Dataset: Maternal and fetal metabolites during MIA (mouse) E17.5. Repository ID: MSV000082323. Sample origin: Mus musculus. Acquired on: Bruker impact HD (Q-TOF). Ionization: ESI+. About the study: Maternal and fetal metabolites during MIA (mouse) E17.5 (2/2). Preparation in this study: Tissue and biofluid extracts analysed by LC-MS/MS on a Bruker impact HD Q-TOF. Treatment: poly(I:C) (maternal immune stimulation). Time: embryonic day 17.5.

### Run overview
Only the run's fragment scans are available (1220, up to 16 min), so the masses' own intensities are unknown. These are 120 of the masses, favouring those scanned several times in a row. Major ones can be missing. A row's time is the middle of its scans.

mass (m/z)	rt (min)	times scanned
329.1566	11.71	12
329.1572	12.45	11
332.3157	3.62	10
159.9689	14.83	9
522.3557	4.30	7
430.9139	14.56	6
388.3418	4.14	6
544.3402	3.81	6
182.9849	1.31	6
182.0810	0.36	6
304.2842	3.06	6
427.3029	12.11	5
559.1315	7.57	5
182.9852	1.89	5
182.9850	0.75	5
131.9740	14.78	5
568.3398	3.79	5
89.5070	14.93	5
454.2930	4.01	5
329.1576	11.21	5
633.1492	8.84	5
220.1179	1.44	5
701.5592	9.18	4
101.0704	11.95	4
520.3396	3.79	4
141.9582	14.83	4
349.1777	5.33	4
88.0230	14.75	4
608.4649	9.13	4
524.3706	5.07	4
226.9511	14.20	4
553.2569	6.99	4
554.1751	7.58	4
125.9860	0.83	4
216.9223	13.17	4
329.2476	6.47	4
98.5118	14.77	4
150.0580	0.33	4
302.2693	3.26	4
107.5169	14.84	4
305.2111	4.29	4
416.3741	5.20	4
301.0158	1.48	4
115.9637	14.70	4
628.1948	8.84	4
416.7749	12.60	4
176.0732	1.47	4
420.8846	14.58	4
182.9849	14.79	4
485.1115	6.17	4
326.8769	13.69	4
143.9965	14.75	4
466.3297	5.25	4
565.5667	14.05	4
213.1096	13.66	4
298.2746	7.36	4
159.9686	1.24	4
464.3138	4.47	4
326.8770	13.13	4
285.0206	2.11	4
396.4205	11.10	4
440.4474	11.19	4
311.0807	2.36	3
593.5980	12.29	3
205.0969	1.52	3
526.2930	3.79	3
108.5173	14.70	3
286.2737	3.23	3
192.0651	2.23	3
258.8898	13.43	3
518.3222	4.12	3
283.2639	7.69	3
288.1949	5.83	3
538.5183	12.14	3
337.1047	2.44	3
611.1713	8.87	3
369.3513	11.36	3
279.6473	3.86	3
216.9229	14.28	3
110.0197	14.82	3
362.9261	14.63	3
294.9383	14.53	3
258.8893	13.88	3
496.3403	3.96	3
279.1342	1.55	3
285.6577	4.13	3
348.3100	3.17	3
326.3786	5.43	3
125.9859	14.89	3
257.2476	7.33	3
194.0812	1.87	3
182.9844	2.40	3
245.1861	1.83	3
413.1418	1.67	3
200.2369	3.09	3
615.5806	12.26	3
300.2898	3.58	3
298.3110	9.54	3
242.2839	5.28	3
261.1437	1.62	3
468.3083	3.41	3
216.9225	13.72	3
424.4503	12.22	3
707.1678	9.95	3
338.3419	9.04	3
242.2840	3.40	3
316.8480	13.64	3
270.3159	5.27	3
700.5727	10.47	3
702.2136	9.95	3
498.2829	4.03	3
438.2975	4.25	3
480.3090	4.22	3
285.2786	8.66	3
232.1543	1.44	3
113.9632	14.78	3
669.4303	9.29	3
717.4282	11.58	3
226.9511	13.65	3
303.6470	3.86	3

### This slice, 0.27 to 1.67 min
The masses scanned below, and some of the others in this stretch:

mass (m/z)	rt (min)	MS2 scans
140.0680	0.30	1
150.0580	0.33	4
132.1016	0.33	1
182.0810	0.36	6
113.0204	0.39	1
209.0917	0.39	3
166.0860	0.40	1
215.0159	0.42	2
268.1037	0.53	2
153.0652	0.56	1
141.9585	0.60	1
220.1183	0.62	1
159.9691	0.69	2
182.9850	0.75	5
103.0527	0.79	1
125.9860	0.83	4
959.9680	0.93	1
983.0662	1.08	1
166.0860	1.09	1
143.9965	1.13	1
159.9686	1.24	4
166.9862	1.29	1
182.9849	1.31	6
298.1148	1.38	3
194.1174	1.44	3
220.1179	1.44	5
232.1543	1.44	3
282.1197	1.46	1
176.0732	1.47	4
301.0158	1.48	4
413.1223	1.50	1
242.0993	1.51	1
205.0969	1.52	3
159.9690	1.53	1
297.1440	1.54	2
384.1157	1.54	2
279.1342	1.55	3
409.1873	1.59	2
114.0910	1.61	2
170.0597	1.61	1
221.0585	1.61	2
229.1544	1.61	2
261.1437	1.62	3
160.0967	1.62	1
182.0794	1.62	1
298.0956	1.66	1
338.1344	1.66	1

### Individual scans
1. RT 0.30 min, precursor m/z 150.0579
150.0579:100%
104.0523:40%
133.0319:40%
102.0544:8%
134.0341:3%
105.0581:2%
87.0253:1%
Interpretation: C5H11NO2S, seen as [M+H]+; assigned to Methionine, CSCCC(N)C(=O)O. Confidence 0.91. Class: Carboxylic acids and derivatives.
Peak formulas, by exact mass: 102.0544 = C4H8NO2+ (CH4S lost); 104.0523 = C4H10NS+ (CH2O2 lost); 133.0319 = C5H9O2S+ (NH3 lost); 150.0579 = C5H12NO2S+ (precursor)
Possible structures for C5H11NO2S [M+H]+ (probability): Methionine, CSCCC(N)C(=O)O, p=0.91; not listed, p=0.09

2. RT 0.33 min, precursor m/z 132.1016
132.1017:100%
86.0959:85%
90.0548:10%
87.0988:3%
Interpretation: Likely formula C6H13NO2 ([M+H]+, ion C6H14NO2+). Confidence 0.97. Class: Carboxylic acids and derivatives.
Peak formulas, by exact mass: 86.0959 = C5H12N+ (CH2O2 lost); 90.0548 = C3H8NO2+ (C3H6 lost); 132.1017 = C6H14NO2+ (precursor)
Possible structures for C6H13NO2 [M+H]+ (probability): Leucine, CC(C)CC(N)C(=O)O, p=0.50; Isoleucine, CCC(C)C(N)C(=O)O, p=0.06; not listed, p=0.44

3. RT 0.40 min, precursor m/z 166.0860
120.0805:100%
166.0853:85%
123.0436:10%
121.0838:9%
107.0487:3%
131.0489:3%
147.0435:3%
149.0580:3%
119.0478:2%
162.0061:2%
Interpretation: Neutral formula C9H11NO2 ([M+H]+); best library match Phenylalanine, SMILES NC(Cc1ccccc1)C(=O)O. Compound class: Organic acids and derivatives / Carboxylic acids and derivatives.
Peak formulas, by exact mass: 107.0487 = C7H7O+ (C2H5NO lost); 120.0805 = C8H10N+ (CH2O2 lost); 131.0489 = C9H7O+ (H2O + NH3 lost); 166.0853 = C9H12NO2+ (precursor)

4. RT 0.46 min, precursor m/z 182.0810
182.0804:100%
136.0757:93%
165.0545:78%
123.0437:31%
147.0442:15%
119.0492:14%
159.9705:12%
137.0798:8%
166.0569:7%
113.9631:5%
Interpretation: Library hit: Tyrosine; C9H11NO3; [M+H]+; NC(Cc1ccc(O)cc1)C(=O)O. (Organic acids and derivatives / Carboxylic acids and derivatives).
Peak formulas, by exact mass: 119.0492 = C8H7O+ (CH5NO2 lost); 123.0437 = C7H7O2+ (C2H5NO lost); 136.0757 = C8H10NO+ (CH2O2 lost); 147.0442 = C9H7O2+ (H2O + NH3 lost); 165.0545 = C9H9O3+ (NH3 lost); 182.0804 = C9H12NO3+ (precursor)

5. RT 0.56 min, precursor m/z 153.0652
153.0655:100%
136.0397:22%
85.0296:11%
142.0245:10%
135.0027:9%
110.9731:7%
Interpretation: Likely formula C7H8N2O2 ([M+H]+, ion C7H9N2O2+). Confidence 0.93.
Peak formulas, by exact mass: 85.0296 = C4H5O2+ (C3H4N2 lost); 136.0397 = C7H6NO2+ (NH3 lost); 153.0655 = C7H9N2O2+ (precursor)
Possible structures for C7H8N2O2 [M+H]+ (probability): N1-Methyl-4-pyridone-3-carboxamide, Cn1ccc(=O)c(C(N)=O)c1, p=0.48; 2,5-dihydroxybenzenecarboximidamide, N=C(N)c1cc(O)ccc1O, p=0.05; not listed, p=0.47

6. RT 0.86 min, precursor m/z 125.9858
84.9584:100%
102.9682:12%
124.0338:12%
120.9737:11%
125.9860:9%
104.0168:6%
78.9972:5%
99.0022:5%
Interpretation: Reads as calcium adduct ion (CaC3H4NO2+). Confidence 0.89.

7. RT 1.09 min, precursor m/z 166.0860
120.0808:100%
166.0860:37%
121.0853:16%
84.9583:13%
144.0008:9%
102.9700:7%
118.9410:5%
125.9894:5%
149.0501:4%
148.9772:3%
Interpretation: Likely formula C9H11NO2 ([M+H]+, ion C9H12NO2+). A better scan would help confirm this. Confidence 0.80.
Peak formulas, by exact mass: 120.0808 = C8H10N+ (CH2O2 lost); 166.0860 = C9H12NO2+ (precursor)
Possible structures for C9H11NO2 [M+H]+ (probability): Phenylalanine, NC(Cc1ccccc1)C(=O)O, p=0.27; not listed, p=0.73

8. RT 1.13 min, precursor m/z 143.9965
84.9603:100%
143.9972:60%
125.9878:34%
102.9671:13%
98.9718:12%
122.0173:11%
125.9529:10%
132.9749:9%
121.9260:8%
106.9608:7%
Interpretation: Likely inorganic or metal-containing ion. Confidence 0.80.

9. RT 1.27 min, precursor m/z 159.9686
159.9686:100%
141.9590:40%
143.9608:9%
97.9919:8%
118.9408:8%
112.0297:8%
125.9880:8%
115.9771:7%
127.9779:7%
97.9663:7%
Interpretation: Tentative composition C4H2NO4S+. A better scan would help confirm this.

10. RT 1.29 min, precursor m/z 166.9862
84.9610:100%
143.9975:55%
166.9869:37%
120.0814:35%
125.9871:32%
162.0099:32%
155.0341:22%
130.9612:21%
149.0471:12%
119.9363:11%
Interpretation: Likely inorganic or metal-containing ion. Confidence 0.80.

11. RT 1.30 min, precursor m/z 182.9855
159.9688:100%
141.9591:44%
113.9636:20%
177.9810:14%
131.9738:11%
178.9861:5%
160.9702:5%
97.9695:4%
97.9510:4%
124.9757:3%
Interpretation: Likely inorganic or metal-containing ion. Confidence 0.80.

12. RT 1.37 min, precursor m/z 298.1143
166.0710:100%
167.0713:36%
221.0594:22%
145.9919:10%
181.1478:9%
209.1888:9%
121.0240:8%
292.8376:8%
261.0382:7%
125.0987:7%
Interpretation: The ion is C11H16N5O5+. Confidence 0.95. Class: Purine nucleosides.
Peak formulas, by exact mass: 121.0240 = C2H5N2O4+ (C9H11N3O lost)

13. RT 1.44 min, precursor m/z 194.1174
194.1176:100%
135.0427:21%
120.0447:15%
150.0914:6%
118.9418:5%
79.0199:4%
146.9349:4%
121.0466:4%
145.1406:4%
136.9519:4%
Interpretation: Likely formula C11H15NO2 ([M+H]+, ion C11H16NO2+).

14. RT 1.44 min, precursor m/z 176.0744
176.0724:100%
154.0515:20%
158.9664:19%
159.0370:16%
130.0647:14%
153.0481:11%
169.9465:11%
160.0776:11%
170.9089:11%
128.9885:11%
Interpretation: Tentative composition C7H14NO2S+. A better scan would help confirm this. Much of the strong signal is not assigned to this ion.

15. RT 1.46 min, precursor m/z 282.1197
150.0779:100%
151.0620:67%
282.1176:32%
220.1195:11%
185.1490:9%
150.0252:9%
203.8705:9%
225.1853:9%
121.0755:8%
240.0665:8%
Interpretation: The ion is C11H16N5O4+. Confidence 0.92. Class: Purine nucleosides.
Peak formulas, by exact mass: 121.0755 = C7H9N2+ (C4H7N3O4 lost); 150.0779 = C6H8N5+ (C5H8O4 lost); 151.0620 = C6H7N4O+ (C5H9NO3 lost); 220.1195 = C10H14N5O+ (CH2O3 lost); 282.1176 = C11H16N5O4+ (precursor)

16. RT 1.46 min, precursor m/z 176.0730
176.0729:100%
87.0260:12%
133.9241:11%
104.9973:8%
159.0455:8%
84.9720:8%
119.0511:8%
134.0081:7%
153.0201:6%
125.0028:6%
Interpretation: The ion is C7H14NO2S+. A better scan would help confirm this.

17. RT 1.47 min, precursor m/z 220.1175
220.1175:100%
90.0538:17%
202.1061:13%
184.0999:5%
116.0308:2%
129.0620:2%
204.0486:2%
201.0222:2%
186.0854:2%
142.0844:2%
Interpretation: Likely pantothenic acid, CC(C)(CO)C(O)C(=O)NCCC(=O)O (C9H17NO5, [M+H]+). Confidence 0.86. Class: Organooxygen compounds. A better scan would help confirm this.
Peak formulas, by exact mass: 90.0538 = C3H8NO2+ (C6H10O3 lost); 202.1061 = C9H16NO4+ (H2O lost); 220.1175 = C9H18NO5+ (precursor)
Possible structures for C9H17NO5 [M+H]+ (probability): pantothenic acid, CC(C)(CO)C(O)C(=O)NCCC(=O)O, p=0.86; not listed, p=0.14

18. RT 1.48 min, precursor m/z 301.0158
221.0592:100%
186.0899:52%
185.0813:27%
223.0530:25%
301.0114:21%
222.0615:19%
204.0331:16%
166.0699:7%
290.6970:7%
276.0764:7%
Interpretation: Losses from the precursor: SO3 to 221.0592. Ranked ion formulas (unconfirmed): C10H10ClN4O3S+ 0.12. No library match.

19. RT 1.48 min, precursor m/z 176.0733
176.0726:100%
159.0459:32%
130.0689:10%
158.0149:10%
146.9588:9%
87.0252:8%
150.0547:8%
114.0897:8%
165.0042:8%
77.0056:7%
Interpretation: The ion is C7H14NO2S+. A better scan would help confirm this.

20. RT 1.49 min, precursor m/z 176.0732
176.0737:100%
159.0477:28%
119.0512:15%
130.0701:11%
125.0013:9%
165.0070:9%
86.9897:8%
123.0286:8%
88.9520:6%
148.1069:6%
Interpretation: The ion is C7H14NO2S+. A better scan would help confirm this.

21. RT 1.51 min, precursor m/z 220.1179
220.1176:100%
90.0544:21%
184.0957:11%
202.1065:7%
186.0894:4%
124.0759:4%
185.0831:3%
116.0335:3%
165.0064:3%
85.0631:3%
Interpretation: Likely pantothenic acid, CC(C)(CO)C(O)C(=O)NCCC(=O)O (C9H17NO5, [M+H]+). Confidence 0.86. Class: Organooxygen compounds.
Peak formulas, by exact mass: 90.0544 = C3H8NO2+ (C6H10O3 lost); 116.0335 = C4H6NO3+ (*C(=O)NCCC(=O)O); 124.0759 = C7H10NO+; 184.0957 = C9H14NO3+ (2 H2O lost); 202.1065 = C9H16NO4+ (H2O lost); 220.1176 = C9H18NO5+ (precursor)
Possible structures for C9H17NO5 [M+H]+ (probability): pantothenic acid, CC(C)(CO)C(O)C(=O)NCCC(=O)O, p=0.86; not listed, p=0.14

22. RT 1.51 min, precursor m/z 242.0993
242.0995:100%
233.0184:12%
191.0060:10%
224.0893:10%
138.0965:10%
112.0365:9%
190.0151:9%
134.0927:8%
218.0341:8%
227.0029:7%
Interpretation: Elutes with scan 17, and together they fit one molecule, C9H17NO5, as [M+H]+ there and [M+Na]+ here. The ion is then C9H17NNaO5+.

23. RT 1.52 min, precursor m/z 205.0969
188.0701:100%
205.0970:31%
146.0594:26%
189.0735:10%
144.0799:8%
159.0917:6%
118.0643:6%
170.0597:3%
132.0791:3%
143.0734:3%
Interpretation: Tryptophan, C11H12N2O2, [M+H]+, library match (level 2). SMILES NC(Cc1c[nH]c2ccccc12)C(=O)O The isomer O=C(O)CNCc1c[nH]c2ccccc12 fits about as well. Class: Indoles and derivatives.
Peak formulas, by exact mass: 118.0643 = C8H8N+ (C3H5NO2 lost); 144.0799 = C10H10N+ (CH3NO2 lost); 146.0594 = C9H8NO+ (C2H5NO lost); 159.0917 = C10H11N2+ (CH2O2 lost); 170.0597 = C11H8NO+ (H2O + NH3 lost); 188.0701 = C11H10NO2+ (NH3 lost); 205.0970 = C11H13N2O2+ (precursor)

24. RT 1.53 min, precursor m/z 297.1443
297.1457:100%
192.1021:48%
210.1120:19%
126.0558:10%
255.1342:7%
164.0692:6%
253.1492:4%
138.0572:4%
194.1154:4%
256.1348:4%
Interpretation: Tentative composition C14H21N2O5+. Confidence 0.69.
Peak formulas, by exact mass: 126.0558 = C6H8NO2+ (C8H13NO3 lost); 164.0692 = C9H10NO2+ (C5H11NO3 lost); 192.1021 = C11H14NO2+ (C3H7NO3 lost); 210.1120 = C11H16NO3+ (C3H5NO2 lost); 255.1342 = C12H19N2O4+ (C2H2O lost); 297.1457 = C14H21N2O5+ (precursor)

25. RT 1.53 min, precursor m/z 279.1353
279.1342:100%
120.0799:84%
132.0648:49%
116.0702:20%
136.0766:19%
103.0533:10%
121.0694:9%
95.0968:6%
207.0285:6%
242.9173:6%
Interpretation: [M+H]+ of C14H18N2O4; a weak lead is NC(Cc1ccccc1)C(=O)N1CC(O)CC1C(=O)O or something close to it. Confidence 0.52.
Peak formulas, by exact mass: 103.0533 = C8H7+ (C6H12N2O4 lost); 116.0702 = C5H10NO2+ (C9H9NO2 lost); 120.0799 = C8H10N+ (C6H9NO4 lost); 132.0648 = C5H10NO3+ (C9H9NO lost); 136.0766 = C8H10NO+ (C6H9NO3 lost); 279.1342 = C14H19N2O4+ (precursor)

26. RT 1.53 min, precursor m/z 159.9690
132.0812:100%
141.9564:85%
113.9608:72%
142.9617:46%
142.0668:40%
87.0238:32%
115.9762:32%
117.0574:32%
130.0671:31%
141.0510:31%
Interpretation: Tentative composition C4H2NO4S+. A better scan would help confirm this.

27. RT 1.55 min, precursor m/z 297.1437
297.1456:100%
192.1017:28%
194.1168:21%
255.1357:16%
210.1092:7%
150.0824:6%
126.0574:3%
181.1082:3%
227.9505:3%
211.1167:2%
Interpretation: Ranked ion formulas (unconfirmed): C14H21N2O5+ 0.11. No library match.

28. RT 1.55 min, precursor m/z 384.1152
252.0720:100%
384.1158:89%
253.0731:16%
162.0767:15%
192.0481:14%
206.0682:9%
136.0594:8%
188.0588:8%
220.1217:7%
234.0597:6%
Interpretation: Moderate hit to S-N6-succinyladenosine, O=C(O)CC(Nc1ncnc2c1ncn2C1OC(CO)C(O)C1O)C(=O)O; C14H17N5O8 as [M+H]+. The formula is firmer than the structure. (Nucleosides, nucleotides, and analogues > Purine nucleosides).
Peak formulas, by exact mass: 136.0594 = C4H10NO4+; 206.0682 = C8H8N5O2+ (C6H10O6 lost); 234.0597 = C8H12NO7+ (C6H6N4O lost); 252.0720 = C9H10N5O4+ (C5H8O4 lost); 384.1158 = C14H18N5O8+ (precursor)

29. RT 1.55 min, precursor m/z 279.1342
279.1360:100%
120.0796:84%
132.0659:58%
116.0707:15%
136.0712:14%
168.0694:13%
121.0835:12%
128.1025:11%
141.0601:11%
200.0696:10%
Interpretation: Tentative composition C14H19N2O4+. Confidence 0.58. Class: Carboxylic acids and derivatives.
Peak formulas, by exact mass: 116.0707 = C5H10NO2+ (C9H9NO2 lost); 120.0796 = C8H10N+ (C6H9NO4 lost); 132.0659 = C5H10NO3+ (C9H9NO lost); 200.0696 = C12H10NO2+; 279.1360 = C14H19N2O4+ (precursor)
Possible structures for C14H18N2O4 [M+H]+ (probability): NC(Cc1ccccc1)C(=O)N1CC(O)CC1C(=O)O, p=0.47; not listed, p=0.53

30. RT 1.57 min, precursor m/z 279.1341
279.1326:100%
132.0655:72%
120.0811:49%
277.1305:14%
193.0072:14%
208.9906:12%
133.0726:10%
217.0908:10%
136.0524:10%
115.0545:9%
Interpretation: [M+H]+ of C14H18N2O4; probably NC(Cc1ccccc1)C(=O)N1CC(O)CC1C(=O)O or a near isomer. Confidence 0.70.
Peak formulas, by exact mass: 115.0545 = C9H7+ (C5H12N2O4 lost); 120.0811 = C8H10N+ (C6H9NO4 lost); 132.0655 = C5H10NO3+ (C9H9NO lost)

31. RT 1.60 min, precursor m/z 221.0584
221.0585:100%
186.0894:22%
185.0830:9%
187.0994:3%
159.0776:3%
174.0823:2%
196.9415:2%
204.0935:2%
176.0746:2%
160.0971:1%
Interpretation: Likely formula C10H9ClN4 ([M+H]+, ion C10H10ClN4+). Confidence 0.75.
Peak formulas, by exact mass: 185.0830 = C10H9N4+ (HCl lost); 221.0585 = C10H10ClN4+ (precursor)

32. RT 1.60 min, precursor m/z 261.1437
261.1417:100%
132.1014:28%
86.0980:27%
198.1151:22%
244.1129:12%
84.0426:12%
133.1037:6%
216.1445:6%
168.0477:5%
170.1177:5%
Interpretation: Losses from the precursor: C5H7NO3 to 132.1014. No formula scored well. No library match.

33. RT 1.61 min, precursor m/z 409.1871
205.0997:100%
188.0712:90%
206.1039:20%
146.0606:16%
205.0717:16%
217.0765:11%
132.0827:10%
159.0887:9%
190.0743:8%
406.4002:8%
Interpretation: Comes out with scan 23, and together they fit one molecule, C11H12N2O2, as [M+H]+ there and [2M+H]+ here. So this ion is probably C22H25N4O4+.
Peak formulas, by exact mass: 146.0606 = C9H8NO+; 188.0712 = C11H10NO2+; 205.0717 = C9H9N4O2+; 205.0997 = C16H13+; 217.0765 = C15H9N2+ (C7H16N2O4 lost)

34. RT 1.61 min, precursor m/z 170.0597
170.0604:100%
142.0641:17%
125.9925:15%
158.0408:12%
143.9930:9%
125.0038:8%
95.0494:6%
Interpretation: Tentative composition C11H8NO+. Possibly formed in the source.

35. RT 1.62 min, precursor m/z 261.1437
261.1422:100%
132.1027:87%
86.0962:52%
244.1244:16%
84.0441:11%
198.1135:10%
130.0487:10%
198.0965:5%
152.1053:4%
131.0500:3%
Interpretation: [M+H]+ of C11H20N2O5; a weak lead is 2-[[(4S)-4-amino-4-carboxybutanoyl]amino]hexanoic acid, CCCCC(NC(=O)CCC(N)C(=O)O)C(=O)O or something close to it. Confidence 0.51. Class: Carboxylic acids and derivatives.
Peak formulas, by exact mass: 84.0441 = C4H6NO+ (C7H15NO4 lost); 86.0962 = C5H12N+ (C6H9NO5 lost); 130.0487 = C5H8NO3+ (C6H13NO2 lost); 132.1027 = C6H14NO2+ (C5H7NO3 lost); 198.1135 = C10H16NO3+ (CH5NO2 lost); 261.1422 = C11H21N2O5+ (precursor)

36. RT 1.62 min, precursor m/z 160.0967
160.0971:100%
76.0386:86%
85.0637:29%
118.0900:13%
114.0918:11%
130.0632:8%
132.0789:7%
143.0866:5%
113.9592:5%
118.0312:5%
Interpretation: Likely formula C7H13NO3 ([M+H]+, ion C7H14NO3+). Confidence 0.92. Class: Carboxylic acids and derivatives. A better scan would help confirm this.
Peak formulas, by exact mass: 76.0386 = C2H6NO2+ (C5H8O lost); 85.0637 = C5H9O+ (C2H5NO2 lost); 114.0918 = C6H12NO+ (CH2O2 lost); 160.0971 = C7H14NO3+ (precursor)
Possible structures for C7H13NO3 [M+H]+ (probability): Gly-C5:0, CCCCC(=O)NCC(=O)O, p=0.06; Isovalerylglycine, CC(C)CC(=O)NCC(=O)O, p=0.06; not listed, p=0.88

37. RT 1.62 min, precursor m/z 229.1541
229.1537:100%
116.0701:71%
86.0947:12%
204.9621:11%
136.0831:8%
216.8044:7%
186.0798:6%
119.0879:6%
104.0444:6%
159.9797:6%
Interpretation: Likely formula C11H20N2O3 ([M+H]+, ion C11H21N2O3+). Confidence 0.72. Class: Carboxylic acids and derivatives.
Peak formulas, by exact mass: 116.0701 = C5H10NO2+ (C6H11NO lost); 229.1537 = C11H21N2O3+ (precursor)

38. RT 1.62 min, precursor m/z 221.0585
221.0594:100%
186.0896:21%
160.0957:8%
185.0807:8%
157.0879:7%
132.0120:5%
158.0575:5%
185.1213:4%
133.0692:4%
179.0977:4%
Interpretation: Tentative composition C10H10ClN4+.

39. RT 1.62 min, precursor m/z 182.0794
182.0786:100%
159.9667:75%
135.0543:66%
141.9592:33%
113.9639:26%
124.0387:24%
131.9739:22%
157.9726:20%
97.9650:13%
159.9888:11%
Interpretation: Comes out with scan 36, and the two masses fit one molecule, C7H13NO3, as [M+H]+ there and [M+Na]+ here. The ion is then C7H13NNaO3+.

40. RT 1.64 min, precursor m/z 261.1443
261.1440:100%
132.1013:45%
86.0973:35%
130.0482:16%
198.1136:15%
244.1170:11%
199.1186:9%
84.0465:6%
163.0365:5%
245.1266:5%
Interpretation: [M+H]+ of C11H20N2O5; a weak lead is gamma-Glutamylleucine, CC(C)CC(NC(=O)CCC(N)C(=O)O)C(=O)O or something close to it. Confidence 0.54. Class: Carboxylic acids and derivatives. A better scan would help confirm this.
Peak formulas, by exact mass: 86.0973 = C5H12N+ (C6H9NO5 lost); 132.1013 = C6H14NO2+ (C5H7NO3 lost); 198.1136 = C10H16NO3+ (CH5NO2 lost); 244.1170 = C11H18NO5+ (NH3 lost); 261.1440 = C11H21N2O5+ (precursor)
Possible structures for C11H20N2O5 [M+H]+ (probability): gamma-Glutamylleucine, CC(C)CC(NC(=O)CCC(N)C(=O)O)C(=O)O, p=0.40; gamma-Glu-Ile, CCC(C)C(NC(=O)CCC(N)C(=O)O)C(=O)O, p=0.19; 2-[[(4S)-4-amino-4-carboxybutanoyl]amino]hexanoic acid, CCCCC(NC(=O)CCC(N)C(=O)O)C(=O)O, p=0.04; not listed, p=0.37

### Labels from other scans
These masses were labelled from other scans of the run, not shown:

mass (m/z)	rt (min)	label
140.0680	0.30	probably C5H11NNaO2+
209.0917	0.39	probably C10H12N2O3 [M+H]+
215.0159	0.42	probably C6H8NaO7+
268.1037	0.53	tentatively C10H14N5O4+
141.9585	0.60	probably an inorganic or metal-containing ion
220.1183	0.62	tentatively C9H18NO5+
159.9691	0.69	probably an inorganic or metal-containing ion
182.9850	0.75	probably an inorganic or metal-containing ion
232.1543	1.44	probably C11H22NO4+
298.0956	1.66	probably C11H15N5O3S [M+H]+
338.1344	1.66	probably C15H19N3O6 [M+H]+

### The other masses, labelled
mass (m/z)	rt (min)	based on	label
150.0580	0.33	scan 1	Methionine, C5H11NO2S [M+H]+
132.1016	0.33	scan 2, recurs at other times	probably C6H13NO2 [M+H]+ (perhaps background, or a peak's tail)
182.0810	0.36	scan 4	putatively Tyrosine, C9H11NO3 [M+H]+
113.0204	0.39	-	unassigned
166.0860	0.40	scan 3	putatively Phenylalanine, C9H11NO2 [M+H]+
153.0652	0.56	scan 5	probably C7H8N2O2 [M+H]+
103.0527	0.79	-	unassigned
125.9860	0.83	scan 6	probably a calcium adduct ion
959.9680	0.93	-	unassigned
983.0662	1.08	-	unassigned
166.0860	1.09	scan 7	probably C9H11NO2 [M+H]+
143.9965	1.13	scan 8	probably an inorganic or metal-containing ion
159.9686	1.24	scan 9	tentatively C4H2NO4S+
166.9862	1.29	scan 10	probably an inorganic or metal-containing ion
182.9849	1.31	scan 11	probably an inorganic or metal-containing ion
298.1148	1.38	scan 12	C11H16N5O5+
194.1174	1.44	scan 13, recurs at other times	probably C11H15NO2 [M+H]+ (perhaps background, or a peak's tail)
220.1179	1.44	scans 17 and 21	likely pantothenic acid, C9H17NO5 [M+H]+
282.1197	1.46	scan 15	C11H16N5O4+
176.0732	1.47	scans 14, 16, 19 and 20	tentatively C7H14NO2S+ (the spectrum may be mixed)
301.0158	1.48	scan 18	unassigned
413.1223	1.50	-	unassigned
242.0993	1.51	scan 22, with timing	probably [M+Na]+ of the molecule that gives 220.1179 (likely pantothenic acid)
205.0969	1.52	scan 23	putatively Tryptophan or an isomer, C11H12N2O2 [M+H]+
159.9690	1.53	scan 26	tentatively C4H2NO4S+
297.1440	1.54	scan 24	tentatively C14H21N2O5+
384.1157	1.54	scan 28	tentatively S-N6-succinyladenosine or an isomer, C14H17N5O8 [M+H]+
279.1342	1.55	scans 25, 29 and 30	likely NC(Cc1ccccc1)C(=O)N1CC(O)CC1C(=O)O or an isomer, C14H18N2O4 [M+H]+
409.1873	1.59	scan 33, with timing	probably [2M+H]+ of the molecule that gives 205.0969 (putatively Tryptophan or an isomer)
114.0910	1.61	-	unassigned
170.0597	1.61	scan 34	tentatively C11H8NO+
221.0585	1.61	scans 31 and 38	probably C10H9ClN4 [M+H]+
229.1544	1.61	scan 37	probably C11H20N2O3 [M+H]+
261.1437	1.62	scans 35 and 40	tentatively 2-[[(4S)-4-amino-4-carboxybutanoyl]amino]hexanoic acid or an isomer, C11H20N2O5 [M+H]+
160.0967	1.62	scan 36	probably C7H13NO3 [M+H]+
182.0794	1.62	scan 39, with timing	probably [M+Na]+ of the molecule that gives 160.0967 (C7H13NO3)

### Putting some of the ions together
- At 1.44 min, 2 masses probably come from one molecule, likely pantothenic acid (C9H17NO5): 220.1179 [M+H]+ and 242.0993 [M+Na]+.
- At 1.52 min, 2 masses probably come from one molecule, putatively Tryptophan or an isomer (C11H12N2O2): 205.0969 [M+H]+ and 409.1873 [2M+H]+.
- At 1.62 min, 2 masses probably come from one molecule, C7H13NO3: 160.0967 [M+H]+ and 182.0794 [M+Na]+.